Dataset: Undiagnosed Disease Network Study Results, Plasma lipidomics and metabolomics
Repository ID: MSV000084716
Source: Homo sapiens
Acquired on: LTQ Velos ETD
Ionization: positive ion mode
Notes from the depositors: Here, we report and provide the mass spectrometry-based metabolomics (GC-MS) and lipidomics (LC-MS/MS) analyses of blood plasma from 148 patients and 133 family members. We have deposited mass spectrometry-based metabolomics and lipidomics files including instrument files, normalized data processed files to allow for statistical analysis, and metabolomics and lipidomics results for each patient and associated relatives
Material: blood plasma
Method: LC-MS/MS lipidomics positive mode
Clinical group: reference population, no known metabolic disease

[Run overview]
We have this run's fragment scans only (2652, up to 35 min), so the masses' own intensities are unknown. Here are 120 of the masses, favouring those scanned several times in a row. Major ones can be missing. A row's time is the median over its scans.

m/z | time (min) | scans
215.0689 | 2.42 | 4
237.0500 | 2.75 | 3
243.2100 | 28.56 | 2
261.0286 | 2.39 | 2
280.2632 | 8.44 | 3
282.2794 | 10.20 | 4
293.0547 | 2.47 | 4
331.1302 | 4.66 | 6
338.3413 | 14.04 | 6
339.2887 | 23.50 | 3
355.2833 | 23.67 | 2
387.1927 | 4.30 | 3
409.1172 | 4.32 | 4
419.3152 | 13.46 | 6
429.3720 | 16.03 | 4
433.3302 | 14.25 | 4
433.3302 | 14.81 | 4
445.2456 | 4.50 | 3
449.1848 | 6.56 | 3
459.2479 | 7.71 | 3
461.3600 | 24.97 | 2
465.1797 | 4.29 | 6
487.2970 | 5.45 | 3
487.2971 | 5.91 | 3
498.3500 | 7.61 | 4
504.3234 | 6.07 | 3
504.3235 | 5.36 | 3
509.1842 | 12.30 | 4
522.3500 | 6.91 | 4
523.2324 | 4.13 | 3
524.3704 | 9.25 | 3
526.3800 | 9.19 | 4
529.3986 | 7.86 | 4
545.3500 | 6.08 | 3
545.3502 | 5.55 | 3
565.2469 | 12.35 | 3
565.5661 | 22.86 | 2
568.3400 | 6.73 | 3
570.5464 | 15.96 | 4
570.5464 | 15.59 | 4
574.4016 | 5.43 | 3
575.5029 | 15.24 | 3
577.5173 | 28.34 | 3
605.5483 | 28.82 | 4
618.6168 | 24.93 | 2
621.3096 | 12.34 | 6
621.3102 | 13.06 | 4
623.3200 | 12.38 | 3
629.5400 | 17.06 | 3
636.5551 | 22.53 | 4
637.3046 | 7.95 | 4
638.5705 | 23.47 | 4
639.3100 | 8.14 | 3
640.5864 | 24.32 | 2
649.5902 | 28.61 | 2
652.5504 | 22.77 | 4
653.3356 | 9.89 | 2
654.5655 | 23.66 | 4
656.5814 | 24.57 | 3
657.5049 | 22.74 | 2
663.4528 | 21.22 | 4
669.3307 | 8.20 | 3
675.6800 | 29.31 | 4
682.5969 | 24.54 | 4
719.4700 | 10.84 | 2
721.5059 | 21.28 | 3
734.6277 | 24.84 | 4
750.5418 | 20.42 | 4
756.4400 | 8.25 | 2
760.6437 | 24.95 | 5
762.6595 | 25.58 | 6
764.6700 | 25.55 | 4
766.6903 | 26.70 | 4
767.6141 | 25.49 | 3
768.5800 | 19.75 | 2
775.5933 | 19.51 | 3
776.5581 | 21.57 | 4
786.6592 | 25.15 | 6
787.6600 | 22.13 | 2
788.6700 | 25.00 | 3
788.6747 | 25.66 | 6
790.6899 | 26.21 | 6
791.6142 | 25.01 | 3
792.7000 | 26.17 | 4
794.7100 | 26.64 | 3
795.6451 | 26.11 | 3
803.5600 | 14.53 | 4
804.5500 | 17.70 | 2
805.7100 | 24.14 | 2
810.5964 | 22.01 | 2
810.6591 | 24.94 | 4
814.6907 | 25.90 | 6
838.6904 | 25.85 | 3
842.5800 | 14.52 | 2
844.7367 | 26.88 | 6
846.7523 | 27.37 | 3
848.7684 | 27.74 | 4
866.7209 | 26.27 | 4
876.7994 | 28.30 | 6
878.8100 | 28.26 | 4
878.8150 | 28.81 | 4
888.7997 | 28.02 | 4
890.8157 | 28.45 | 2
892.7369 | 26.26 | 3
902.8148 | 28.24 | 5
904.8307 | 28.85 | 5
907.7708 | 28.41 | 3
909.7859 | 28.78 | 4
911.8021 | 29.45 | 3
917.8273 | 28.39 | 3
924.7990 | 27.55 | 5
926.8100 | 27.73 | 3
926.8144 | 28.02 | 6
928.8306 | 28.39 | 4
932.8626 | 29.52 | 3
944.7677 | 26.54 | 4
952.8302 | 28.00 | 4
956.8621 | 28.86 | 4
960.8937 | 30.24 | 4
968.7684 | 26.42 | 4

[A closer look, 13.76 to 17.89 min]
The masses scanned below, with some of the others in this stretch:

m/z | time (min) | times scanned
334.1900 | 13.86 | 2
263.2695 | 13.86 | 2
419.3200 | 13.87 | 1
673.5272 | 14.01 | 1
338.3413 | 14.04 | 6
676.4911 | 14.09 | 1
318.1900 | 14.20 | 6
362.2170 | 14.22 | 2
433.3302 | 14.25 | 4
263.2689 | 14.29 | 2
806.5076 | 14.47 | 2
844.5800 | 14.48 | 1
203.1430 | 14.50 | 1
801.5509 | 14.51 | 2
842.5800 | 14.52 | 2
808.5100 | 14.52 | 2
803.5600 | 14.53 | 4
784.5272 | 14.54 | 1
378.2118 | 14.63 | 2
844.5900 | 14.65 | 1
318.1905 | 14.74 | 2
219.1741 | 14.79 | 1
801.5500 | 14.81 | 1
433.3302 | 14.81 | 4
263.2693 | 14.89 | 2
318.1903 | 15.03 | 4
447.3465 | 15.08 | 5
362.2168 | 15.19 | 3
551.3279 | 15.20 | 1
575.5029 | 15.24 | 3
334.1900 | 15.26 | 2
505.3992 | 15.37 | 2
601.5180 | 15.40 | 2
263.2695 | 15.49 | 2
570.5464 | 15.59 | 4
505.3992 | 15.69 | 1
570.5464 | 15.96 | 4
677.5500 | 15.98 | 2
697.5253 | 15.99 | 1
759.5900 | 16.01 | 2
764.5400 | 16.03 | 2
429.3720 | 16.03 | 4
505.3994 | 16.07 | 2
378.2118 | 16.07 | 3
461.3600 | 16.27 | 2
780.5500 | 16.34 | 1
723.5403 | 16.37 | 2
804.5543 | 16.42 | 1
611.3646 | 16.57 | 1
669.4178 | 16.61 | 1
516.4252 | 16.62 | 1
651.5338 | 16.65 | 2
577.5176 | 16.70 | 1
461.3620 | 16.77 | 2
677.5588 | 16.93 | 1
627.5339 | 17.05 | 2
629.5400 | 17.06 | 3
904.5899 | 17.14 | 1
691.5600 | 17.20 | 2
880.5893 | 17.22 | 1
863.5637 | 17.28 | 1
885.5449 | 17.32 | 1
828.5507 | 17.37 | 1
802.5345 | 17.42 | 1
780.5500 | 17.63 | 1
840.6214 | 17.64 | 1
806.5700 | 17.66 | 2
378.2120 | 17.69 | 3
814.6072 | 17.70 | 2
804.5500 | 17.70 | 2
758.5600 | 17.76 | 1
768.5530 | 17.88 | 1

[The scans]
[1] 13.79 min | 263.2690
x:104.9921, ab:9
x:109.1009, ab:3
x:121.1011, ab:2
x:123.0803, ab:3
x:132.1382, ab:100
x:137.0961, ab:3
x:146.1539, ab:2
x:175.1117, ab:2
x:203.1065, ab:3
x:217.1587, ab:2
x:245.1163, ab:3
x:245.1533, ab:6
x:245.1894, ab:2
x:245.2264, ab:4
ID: Ion formula probably C14H35N2O2+. Estimated probability 0.74.
Assigned peaks:
  132.1382 C7H18NO+

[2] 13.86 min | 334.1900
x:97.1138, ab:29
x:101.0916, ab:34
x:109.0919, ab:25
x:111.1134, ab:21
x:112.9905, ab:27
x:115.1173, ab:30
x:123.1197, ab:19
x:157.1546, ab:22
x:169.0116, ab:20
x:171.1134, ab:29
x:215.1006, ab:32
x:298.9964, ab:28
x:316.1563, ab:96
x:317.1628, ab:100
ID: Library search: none. No formula scored well.

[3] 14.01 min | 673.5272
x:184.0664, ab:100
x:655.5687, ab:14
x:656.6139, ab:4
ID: Ion formula probably C37H74N2O6P+. A better scan would help confirm this.

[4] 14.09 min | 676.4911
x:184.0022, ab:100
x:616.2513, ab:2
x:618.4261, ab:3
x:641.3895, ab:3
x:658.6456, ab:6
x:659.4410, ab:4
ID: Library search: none. Formula candidates: C43H66NO5+ 0.20; C36H71NO8P+ 0.14.

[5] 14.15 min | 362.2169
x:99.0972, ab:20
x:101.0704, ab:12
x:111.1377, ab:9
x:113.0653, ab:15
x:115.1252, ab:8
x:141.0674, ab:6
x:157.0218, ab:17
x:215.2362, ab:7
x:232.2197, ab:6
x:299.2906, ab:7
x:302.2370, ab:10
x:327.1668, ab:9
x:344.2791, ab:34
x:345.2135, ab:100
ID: The ion is C17H32NO7+. A better scan would help confirm this. Estimated probability 0.95.
Assigned peaks:
  215.2362 C14H31O+

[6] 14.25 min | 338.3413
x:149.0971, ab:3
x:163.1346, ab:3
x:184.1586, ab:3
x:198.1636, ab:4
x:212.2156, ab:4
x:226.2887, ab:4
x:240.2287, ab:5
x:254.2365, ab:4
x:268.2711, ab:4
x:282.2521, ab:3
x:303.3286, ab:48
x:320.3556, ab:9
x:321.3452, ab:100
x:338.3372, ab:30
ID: Ion formula probably C22H44NO+. A better scan would help confirm this. Much of the strong signal is not assigned to this ion.

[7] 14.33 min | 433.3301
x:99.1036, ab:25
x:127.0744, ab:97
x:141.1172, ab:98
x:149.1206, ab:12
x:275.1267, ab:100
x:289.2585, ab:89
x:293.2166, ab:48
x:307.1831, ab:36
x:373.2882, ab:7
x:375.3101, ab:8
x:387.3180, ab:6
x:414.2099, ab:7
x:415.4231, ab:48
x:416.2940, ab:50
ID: Ion formula probably C27H45O4+. A better scan would help confirm this. Much of the strong signal is not assigned to this ion.

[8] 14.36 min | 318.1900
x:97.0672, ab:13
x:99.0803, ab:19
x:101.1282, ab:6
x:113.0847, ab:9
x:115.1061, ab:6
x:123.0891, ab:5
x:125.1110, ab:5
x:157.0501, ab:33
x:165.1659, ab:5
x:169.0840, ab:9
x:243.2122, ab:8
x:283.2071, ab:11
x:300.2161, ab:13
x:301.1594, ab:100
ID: Ion formula probably C15H28NO6+. A better scan would help confirm this.

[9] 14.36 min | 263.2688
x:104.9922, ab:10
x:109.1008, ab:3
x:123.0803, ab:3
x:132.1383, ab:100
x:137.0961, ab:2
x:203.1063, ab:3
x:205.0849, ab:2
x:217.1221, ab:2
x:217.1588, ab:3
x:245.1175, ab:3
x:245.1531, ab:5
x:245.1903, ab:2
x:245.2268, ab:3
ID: Ion formula probably C14H35N2O2+. Estimated probability 0.74.
Assigned peaks:
  132.1383 C7H18NO+

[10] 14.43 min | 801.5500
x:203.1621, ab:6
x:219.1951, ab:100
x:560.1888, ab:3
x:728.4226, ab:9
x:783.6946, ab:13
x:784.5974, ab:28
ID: Likely formula C48H69N3O6 ([M+NH4]+, ion C48H73N4O6+). Estimated probability 0.75. Likely class: Benzene and substituted derivatives. Another ion of the same compound would help confirm this.
Assigned peaks:
  219.1951 C12H27O3+

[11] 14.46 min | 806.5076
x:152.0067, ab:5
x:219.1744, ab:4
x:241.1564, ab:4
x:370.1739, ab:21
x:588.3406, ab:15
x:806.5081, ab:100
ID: Elutes with scan 10, and the two masses fit one molecule, C48H69N3O6, as [M+NH4]+ there and [M+Na]+ here. [M+Na]+ of C48H69N3O6; a weak lead is CC(C)Cc1cc(Cn2c(=O)n(Cc3cc(CC(C)C)c(O)c(C(C)(C)C)c3)c(=O)n(Cc3cc(CC(C)C)c(O)c(C(C)(C)C)c3)c2=O)cc(C(C)(C)C)c1O or something close to it. Estimated probability 0.51. Likely class: Benzene and substituted derivatives.
Assigned peaks:
  152.0067 C3H3N3NaO3+
  219.1744 C15H23O+
  241.1564 C15H22NaO+
  370.1739 C18H25N3NaO4+
  806.5081 precursor

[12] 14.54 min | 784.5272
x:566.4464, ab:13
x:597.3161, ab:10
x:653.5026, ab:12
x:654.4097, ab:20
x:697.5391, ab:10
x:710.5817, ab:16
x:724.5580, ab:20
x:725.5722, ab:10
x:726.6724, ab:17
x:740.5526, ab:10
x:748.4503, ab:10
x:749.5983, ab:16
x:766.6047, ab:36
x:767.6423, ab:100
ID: Comes out with scan 11, and together they fit one molecule, C48H69N3O6, as [M+Na]+ there and [M+H]+ here. From this scan alone: Ion formula probably C46H75NO7P+. A better scan would help confirm this.

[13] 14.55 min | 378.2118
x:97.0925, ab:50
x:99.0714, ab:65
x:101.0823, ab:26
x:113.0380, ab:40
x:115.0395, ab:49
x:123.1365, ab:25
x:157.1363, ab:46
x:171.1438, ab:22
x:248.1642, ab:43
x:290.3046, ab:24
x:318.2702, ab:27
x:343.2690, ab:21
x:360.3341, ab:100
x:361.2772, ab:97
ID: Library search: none. No formula scored well. By mass alone: 115.0395 C5H7O3+, 113.0380 C9H5+.

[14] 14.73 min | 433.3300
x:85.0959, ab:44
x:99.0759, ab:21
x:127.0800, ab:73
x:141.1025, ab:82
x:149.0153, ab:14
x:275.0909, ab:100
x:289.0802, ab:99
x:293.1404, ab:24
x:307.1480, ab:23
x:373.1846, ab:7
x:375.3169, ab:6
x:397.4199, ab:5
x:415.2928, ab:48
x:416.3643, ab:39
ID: Ion formula probably C27H45O4+. A better scan would help confirm this. Much of the strong signal is not assigned to this ion.

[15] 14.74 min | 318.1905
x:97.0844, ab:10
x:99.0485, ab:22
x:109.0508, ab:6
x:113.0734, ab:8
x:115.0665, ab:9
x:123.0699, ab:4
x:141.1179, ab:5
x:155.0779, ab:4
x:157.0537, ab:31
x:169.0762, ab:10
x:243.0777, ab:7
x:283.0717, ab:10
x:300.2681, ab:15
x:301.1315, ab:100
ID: The ion is C15H28NO6+. A better scan would help confirm this. Much of the strong signal is not assigned to this ion.

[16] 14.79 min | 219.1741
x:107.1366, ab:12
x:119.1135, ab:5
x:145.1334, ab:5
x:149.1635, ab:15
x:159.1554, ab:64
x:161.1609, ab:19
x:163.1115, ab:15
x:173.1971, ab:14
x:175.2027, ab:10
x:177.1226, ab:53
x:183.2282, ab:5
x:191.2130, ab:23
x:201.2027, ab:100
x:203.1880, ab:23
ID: Ion formula probably C15H23O+. A better scan would help confirm this. Much of the strong signal is not assigned to this ion.

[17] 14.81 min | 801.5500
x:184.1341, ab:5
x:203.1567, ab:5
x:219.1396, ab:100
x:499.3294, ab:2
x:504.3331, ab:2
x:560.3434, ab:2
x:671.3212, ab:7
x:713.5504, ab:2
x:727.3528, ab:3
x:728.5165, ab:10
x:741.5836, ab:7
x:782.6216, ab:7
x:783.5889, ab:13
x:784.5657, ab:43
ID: Ion formula probably C48H73N4O6+. A better scan would help confirm this.

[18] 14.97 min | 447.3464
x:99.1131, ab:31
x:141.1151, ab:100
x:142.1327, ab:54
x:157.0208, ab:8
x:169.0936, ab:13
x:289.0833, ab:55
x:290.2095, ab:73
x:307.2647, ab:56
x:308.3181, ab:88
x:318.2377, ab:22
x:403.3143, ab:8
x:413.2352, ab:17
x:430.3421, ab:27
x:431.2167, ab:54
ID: Ion formula probably C28H47O4+. A better scan would help confirm this. Much of the strong signal is not assigned to this ion.

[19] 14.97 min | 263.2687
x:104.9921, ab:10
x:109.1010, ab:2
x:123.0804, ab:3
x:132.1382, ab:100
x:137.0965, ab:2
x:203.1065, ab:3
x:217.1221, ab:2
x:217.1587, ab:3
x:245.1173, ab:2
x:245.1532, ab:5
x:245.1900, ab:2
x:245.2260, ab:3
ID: Ion formula probably C14H35N2O2+. Estimated probability 0.74.
Assigned peaks:
  132.1382 C7H18NO+

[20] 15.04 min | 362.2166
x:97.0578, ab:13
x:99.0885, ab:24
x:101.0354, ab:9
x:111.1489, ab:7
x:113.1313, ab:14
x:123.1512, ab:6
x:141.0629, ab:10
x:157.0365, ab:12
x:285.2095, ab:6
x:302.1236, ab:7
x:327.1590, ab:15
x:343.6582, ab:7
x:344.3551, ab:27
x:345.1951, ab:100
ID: The ion is C17H32NO7+. A better scan would help confirm this.

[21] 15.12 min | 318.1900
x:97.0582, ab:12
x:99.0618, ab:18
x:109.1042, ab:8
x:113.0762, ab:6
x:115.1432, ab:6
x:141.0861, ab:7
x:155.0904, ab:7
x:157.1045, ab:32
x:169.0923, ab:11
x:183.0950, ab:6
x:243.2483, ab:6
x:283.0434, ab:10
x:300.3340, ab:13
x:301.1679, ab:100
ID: The ion is C15H28NO6+. A better scan would help confirm this.

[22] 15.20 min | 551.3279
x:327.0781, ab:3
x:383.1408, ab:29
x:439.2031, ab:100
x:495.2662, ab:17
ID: Tentatively bis(2,4-ditert-butylphenyl) phenyl phosphate, CC(C)(C)c1ccc(OP(=O)(Oc2ccccc2)Oc2ccc(C(C)(C)C)cc2C(C)(C)C)c(C(C)(C)C)c1 (C34H47O4P, [M+H]+). Estimated probability 0.55. Likely class: Organic phosphoric acids and derivatives.
Assigned peaks:
  383.1408 C22H24O4P+
  439.2031 C26H32O4P+
  495.2662 C30H40O4P+ (loss of C4H8)
Chance of each structure for C34H47O4P [M+H]+:
  bis(2,4-ditert-butylphenyl) phenyl phosphate, CC(C)(C)c1ccc(OP(=O)(Oc2ccccc2)Oc2ccc(C(C)(C)C)cc2C(C)(C)C)c(C(C)(C)C)c1 0.55
  other 0.45

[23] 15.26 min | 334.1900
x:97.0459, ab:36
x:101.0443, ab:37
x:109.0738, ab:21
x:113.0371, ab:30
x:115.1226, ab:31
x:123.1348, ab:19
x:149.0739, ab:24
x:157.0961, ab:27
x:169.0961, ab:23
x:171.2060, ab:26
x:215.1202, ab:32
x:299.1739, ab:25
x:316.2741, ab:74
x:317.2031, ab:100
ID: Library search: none. No formula scored well. By mass alone: 115.1226 C6H15N2+.

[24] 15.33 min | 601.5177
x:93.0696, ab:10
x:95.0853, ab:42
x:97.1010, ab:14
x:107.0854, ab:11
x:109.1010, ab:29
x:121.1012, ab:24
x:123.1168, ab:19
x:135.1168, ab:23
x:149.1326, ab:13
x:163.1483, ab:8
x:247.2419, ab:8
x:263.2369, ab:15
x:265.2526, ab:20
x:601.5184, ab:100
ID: Likely formula C39H70O5 ([M+H-H2O]+, ion C39H69O4+). Estimated probability 0.84.
Assigned peaks:
  93.0696 C7H9+
  95.0853 C7H11+
  97.1010 C7H13+
  107.0854 C8H11+
  109.1010 C8H13+
  121.1012 C9H13+
  123.1168 C9H15+
  135.1168 C10H15+
  149.1326 C11H17+
  163.1483 C12H19+
  247.2419 C18H31+
  263.2369 C18H31O+
  265.2526 C18H33O+
  601.5184 precursor

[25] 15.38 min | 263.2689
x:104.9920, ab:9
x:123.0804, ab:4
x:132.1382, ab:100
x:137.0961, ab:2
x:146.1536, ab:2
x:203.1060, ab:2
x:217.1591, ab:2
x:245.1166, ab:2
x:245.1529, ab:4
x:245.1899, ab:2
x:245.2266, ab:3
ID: Ion formula probably C14H35N2O2+. Estimated probability 0.74.
Assigned peaks:
  132.1382 C7H18NO+

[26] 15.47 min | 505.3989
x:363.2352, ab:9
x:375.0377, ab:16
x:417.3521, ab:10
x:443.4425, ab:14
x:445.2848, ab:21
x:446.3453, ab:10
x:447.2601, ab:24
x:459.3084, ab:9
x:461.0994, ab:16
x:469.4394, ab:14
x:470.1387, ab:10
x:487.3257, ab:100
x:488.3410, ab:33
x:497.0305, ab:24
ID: Ion formula probably C30H53N2O4+. A better scan would help confirm this.

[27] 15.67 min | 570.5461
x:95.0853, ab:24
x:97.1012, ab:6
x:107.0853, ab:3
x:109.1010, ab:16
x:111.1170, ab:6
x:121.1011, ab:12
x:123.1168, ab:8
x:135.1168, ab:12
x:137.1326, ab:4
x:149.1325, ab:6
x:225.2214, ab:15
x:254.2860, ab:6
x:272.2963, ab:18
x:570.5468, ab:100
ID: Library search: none. No formula scored well. By mass alone: 149.1325 C11H17+, 137.1326 C10H17+, 135.1168 C10H15+, 123.1168 C9H15+, 121.1011 C9H13+, 111.1170 C8H15+, 109.1010 C8H13+, 107.0853 C8H11+, 97.1012 C7H13+, 95.0853 C7H11+.

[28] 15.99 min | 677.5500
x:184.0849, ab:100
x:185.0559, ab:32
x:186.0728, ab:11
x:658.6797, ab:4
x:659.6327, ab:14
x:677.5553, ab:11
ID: Ion formula probably C37H76N2O6P+. The selected precursor is its M+2 isotope peak. Estimated probability 0.55.

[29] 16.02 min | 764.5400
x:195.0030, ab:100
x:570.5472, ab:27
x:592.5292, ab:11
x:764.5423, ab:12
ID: Ion formula probably C40H79NO10P+. A better scan would help confirm this. Much of the strong signal is not assigned to this ion.

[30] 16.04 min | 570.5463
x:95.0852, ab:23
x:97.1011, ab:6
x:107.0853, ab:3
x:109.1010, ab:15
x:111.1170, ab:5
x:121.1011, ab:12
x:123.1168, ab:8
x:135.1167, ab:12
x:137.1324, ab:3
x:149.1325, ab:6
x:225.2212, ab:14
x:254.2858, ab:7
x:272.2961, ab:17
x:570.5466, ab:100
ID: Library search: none. No formula scored well. By mass alone: 149.1325 C11H17+, 137.1324 C10H17+, 135.1167 C10H15+, 123.1168 C9H15+, 121.1011 C9H13+, 111.1170 C8H15+, 109.1010 C8H13+, 107.0853 C8H11+, 97.1011 C7H13+, 95.0852 C7H11+.

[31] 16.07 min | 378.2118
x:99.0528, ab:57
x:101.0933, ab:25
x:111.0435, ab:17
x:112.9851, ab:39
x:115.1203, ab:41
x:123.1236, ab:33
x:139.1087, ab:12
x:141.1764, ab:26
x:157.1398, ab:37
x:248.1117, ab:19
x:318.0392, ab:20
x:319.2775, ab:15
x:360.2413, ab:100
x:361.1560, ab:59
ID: Ion formula probably C17H32NO8+. A better scan would help confirm this.

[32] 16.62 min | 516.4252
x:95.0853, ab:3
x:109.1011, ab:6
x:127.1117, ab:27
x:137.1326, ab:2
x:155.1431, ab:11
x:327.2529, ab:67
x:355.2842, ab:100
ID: Likely formula C29H54O6 ([M+NH4]+, ion C29H58NO6+). Estimated probability 0.99. Likely class: Glycerolipids.
Assigned peaks:
  109.1011 C8H13+
  127.1117 C8H15O+
  155.1431 C10H19O+
  327.2529 C19H35O4+
  355.2842 C21H39O4+

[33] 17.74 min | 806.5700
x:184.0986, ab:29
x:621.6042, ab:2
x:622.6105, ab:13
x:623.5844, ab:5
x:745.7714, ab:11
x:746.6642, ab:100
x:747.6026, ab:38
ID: Ion formula probably C46H81NO8P+. A better scan would help confirm this. Much of the strong signal is not assigned to this ion.

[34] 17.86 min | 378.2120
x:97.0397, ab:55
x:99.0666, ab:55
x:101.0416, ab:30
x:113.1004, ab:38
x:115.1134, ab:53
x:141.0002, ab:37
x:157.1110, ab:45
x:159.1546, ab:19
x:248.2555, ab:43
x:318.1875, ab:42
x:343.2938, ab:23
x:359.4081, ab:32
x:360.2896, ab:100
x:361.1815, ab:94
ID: Ion formula probably C17H32NO8+. A better scan would help confirm this.

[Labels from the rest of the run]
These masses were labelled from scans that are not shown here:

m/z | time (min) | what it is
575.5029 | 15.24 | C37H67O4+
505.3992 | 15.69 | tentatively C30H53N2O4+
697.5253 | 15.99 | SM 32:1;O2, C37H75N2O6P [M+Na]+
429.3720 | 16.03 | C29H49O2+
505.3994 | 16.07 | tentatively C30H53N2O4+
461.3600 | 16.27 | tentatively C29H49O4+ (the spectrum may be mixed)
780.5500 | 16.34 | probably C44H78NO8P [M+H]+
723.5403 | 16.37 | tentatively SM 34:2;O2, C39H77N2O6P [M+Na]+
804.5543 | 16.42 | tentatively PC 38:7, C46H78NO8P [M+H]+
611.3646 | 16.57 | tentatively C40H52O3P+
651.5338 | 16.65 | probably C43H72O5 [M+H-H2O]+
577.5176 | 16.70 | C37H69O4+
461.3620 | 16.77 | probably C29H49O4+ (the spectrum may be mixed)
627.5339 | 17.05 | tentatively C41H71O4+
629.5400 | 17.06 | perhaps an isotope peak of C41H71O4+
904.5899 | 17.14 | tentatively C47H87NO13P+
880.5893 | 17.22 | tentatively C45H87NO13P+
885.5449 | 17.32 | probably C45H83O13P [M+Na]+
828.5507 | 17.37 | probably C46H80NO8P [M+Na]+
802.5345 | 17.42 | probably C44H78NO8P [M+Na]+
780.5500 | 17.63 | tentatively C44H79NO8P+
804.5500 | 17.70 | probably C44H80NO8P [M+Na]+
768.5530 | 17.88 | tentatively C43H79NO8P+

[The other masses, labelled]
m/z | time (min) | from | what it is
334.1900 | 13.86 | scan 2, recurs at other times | no label (perhaps background, or a peak's tail)
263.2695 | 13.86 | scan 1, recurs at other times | tentatively C14H35N2O2+ (perhaps background, or a peak's tail)
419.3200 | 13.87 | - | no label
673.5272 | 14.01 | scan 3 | tentatively C37H74N2O6P+
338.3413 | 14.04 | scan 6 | tentatively C22H44NO+ (the spectrum may be mixed)
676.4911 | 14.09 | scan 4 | no label
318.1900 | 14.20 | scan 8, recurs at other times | tentatively C15H28NO6+ (perhaps background, or a peak's tail)
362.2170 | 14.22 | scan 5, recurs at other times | probably C17H32NO7+ (perhaps background, or a peak's tail)
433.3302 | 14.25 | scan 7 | tentatively C27H45O4+ (the spectrum may be mixed)
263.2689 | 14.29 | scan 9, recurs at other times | tentatively C14H35N2O2+ (perhaps background, or a peak's tail)
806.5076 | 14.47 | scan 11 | tentatively CC(C)Cc1cc(Cn2c(=O)n(Cc3cc(CC(C)C)c(O)c(C(C)(C)C)c3)c(=O)n(Cc3cc(CC(C)C)c(O)c(C(C)(C)C)c3)c2=O)cc(C(C)(C)C)c1O or an isomer, C48H69N3O6 [M+Na]+, usually a lab contaminant
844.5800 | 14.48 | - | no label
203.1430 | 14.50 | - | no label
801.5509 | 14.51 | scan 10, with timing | probably [M+NH4]+ of the molecule that gives 806.5076 (C48H69N3O6), usually a lab contaminant
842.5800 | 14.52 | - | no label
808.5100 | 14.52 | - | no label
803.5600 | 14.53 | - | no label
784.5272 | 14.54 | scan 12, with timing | tentatively C46H75NO7P+, though it may just be [M+H]+ of the molecule that gives 806.5076 (C48H69N3O6), usually a lab contaminant
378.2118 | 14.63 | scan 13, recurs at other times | no label (perhaps background, or a peak's tail)
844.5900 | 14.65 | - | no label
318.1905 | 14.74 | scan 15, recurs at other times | probably C15H28NO6+ (the spectrum may be mixed) (perhaps background, or a peak's tail)
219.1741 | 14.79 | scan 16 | tentatively C15H23O+ (the spectrum may be mixed)
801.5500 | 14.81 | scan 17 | tentatively C48H73N4O6+
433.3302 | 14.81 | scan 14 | tentatively C27H45O4+ (the spectrum may be mixed)
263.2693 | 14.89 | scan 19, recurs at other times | tentatively C14H35N2O2+ (perhaps background, or a peak's tail)
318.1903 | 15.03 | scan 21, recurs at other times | probably C15H28NO6+ (perhaps background, or a peak's tail)
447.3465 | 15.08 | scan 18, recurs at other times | tentatively C28H47O4+ (the spectrum may be mixed) (perhaps background, or a peak's tail)
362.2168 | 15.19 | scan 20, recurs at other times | probably C17H32NO7+ (perhaps background, or a peak's tail)
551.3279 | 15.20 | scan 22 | tentatively bis(2,4-ditert-butylphenyl) phenyl phosphate, C34H47O4P [M+H]+, usually a lab contaminant
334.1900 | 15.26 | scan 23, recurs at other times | no label (perhaps background, or a peak's tail)
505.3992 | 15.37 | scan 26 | tentatively C30H53N2O4+
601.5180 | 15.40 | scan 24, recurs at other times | probably C39H70O5 [M+H-H2O]+ (perhaps background, or a peak's tail)
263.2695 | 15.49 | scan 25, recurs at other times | tentatively C14H35N2O2+ (perhaps background, or a peak's tail)
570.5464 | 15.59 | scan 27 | no label
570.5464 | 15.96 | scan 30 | no label
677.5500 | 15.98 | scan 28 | perhaps an isotope peak of C37H76N2O6P+
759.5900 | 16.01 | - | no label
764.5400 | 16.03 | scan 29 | tentatively C40H79NO10P+ (the spectrum may be mixed)
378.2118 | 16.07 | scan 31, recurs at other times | tentatively C17H32NO8+ (perhaps background, or a peak's tail)
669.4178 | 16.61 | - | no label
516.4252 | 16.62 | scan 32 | probably C29H54O6 [M+NH4]+
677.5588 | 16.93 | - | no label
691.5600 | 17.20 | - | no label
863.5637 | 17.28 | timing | probably [M+H]+ of the molecule that gives 885.5449 (C45H83O13P)
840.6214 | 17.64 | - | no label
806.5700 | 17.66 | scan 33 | tentatively C46H81NO8P+ (the spectrum may be mixed)
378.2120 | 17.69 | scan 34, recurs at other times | tentatively C17H32NO8+ (perhaps background, or a peak's tail)
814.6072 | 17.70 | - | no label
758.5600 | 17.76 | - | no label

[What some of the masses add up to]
- At 14.47 min, 2 masses probably come from one molecule, tentatively CC(C)Cc1cc(Cn2c(=O)n(Cc3cc(CC(C)C)c(O)c(C(C)(C)C)c3)c(=O)n(Cc3cc(CC(C)C)c(O)c(C(C)(C)C)c3)c2=O)cc(C(C)(C)C)c1O or an isomer (C48H69N3O6), usually a lab contaminant: 806.5076 [M+Na]+ and 801.5509 [M+NH4]+.
- At 17.32 min, 2 masses probably come from one molecule, C45H83O13P: 885.5449 [M+Na]+ and 863.5637 [M+H]+.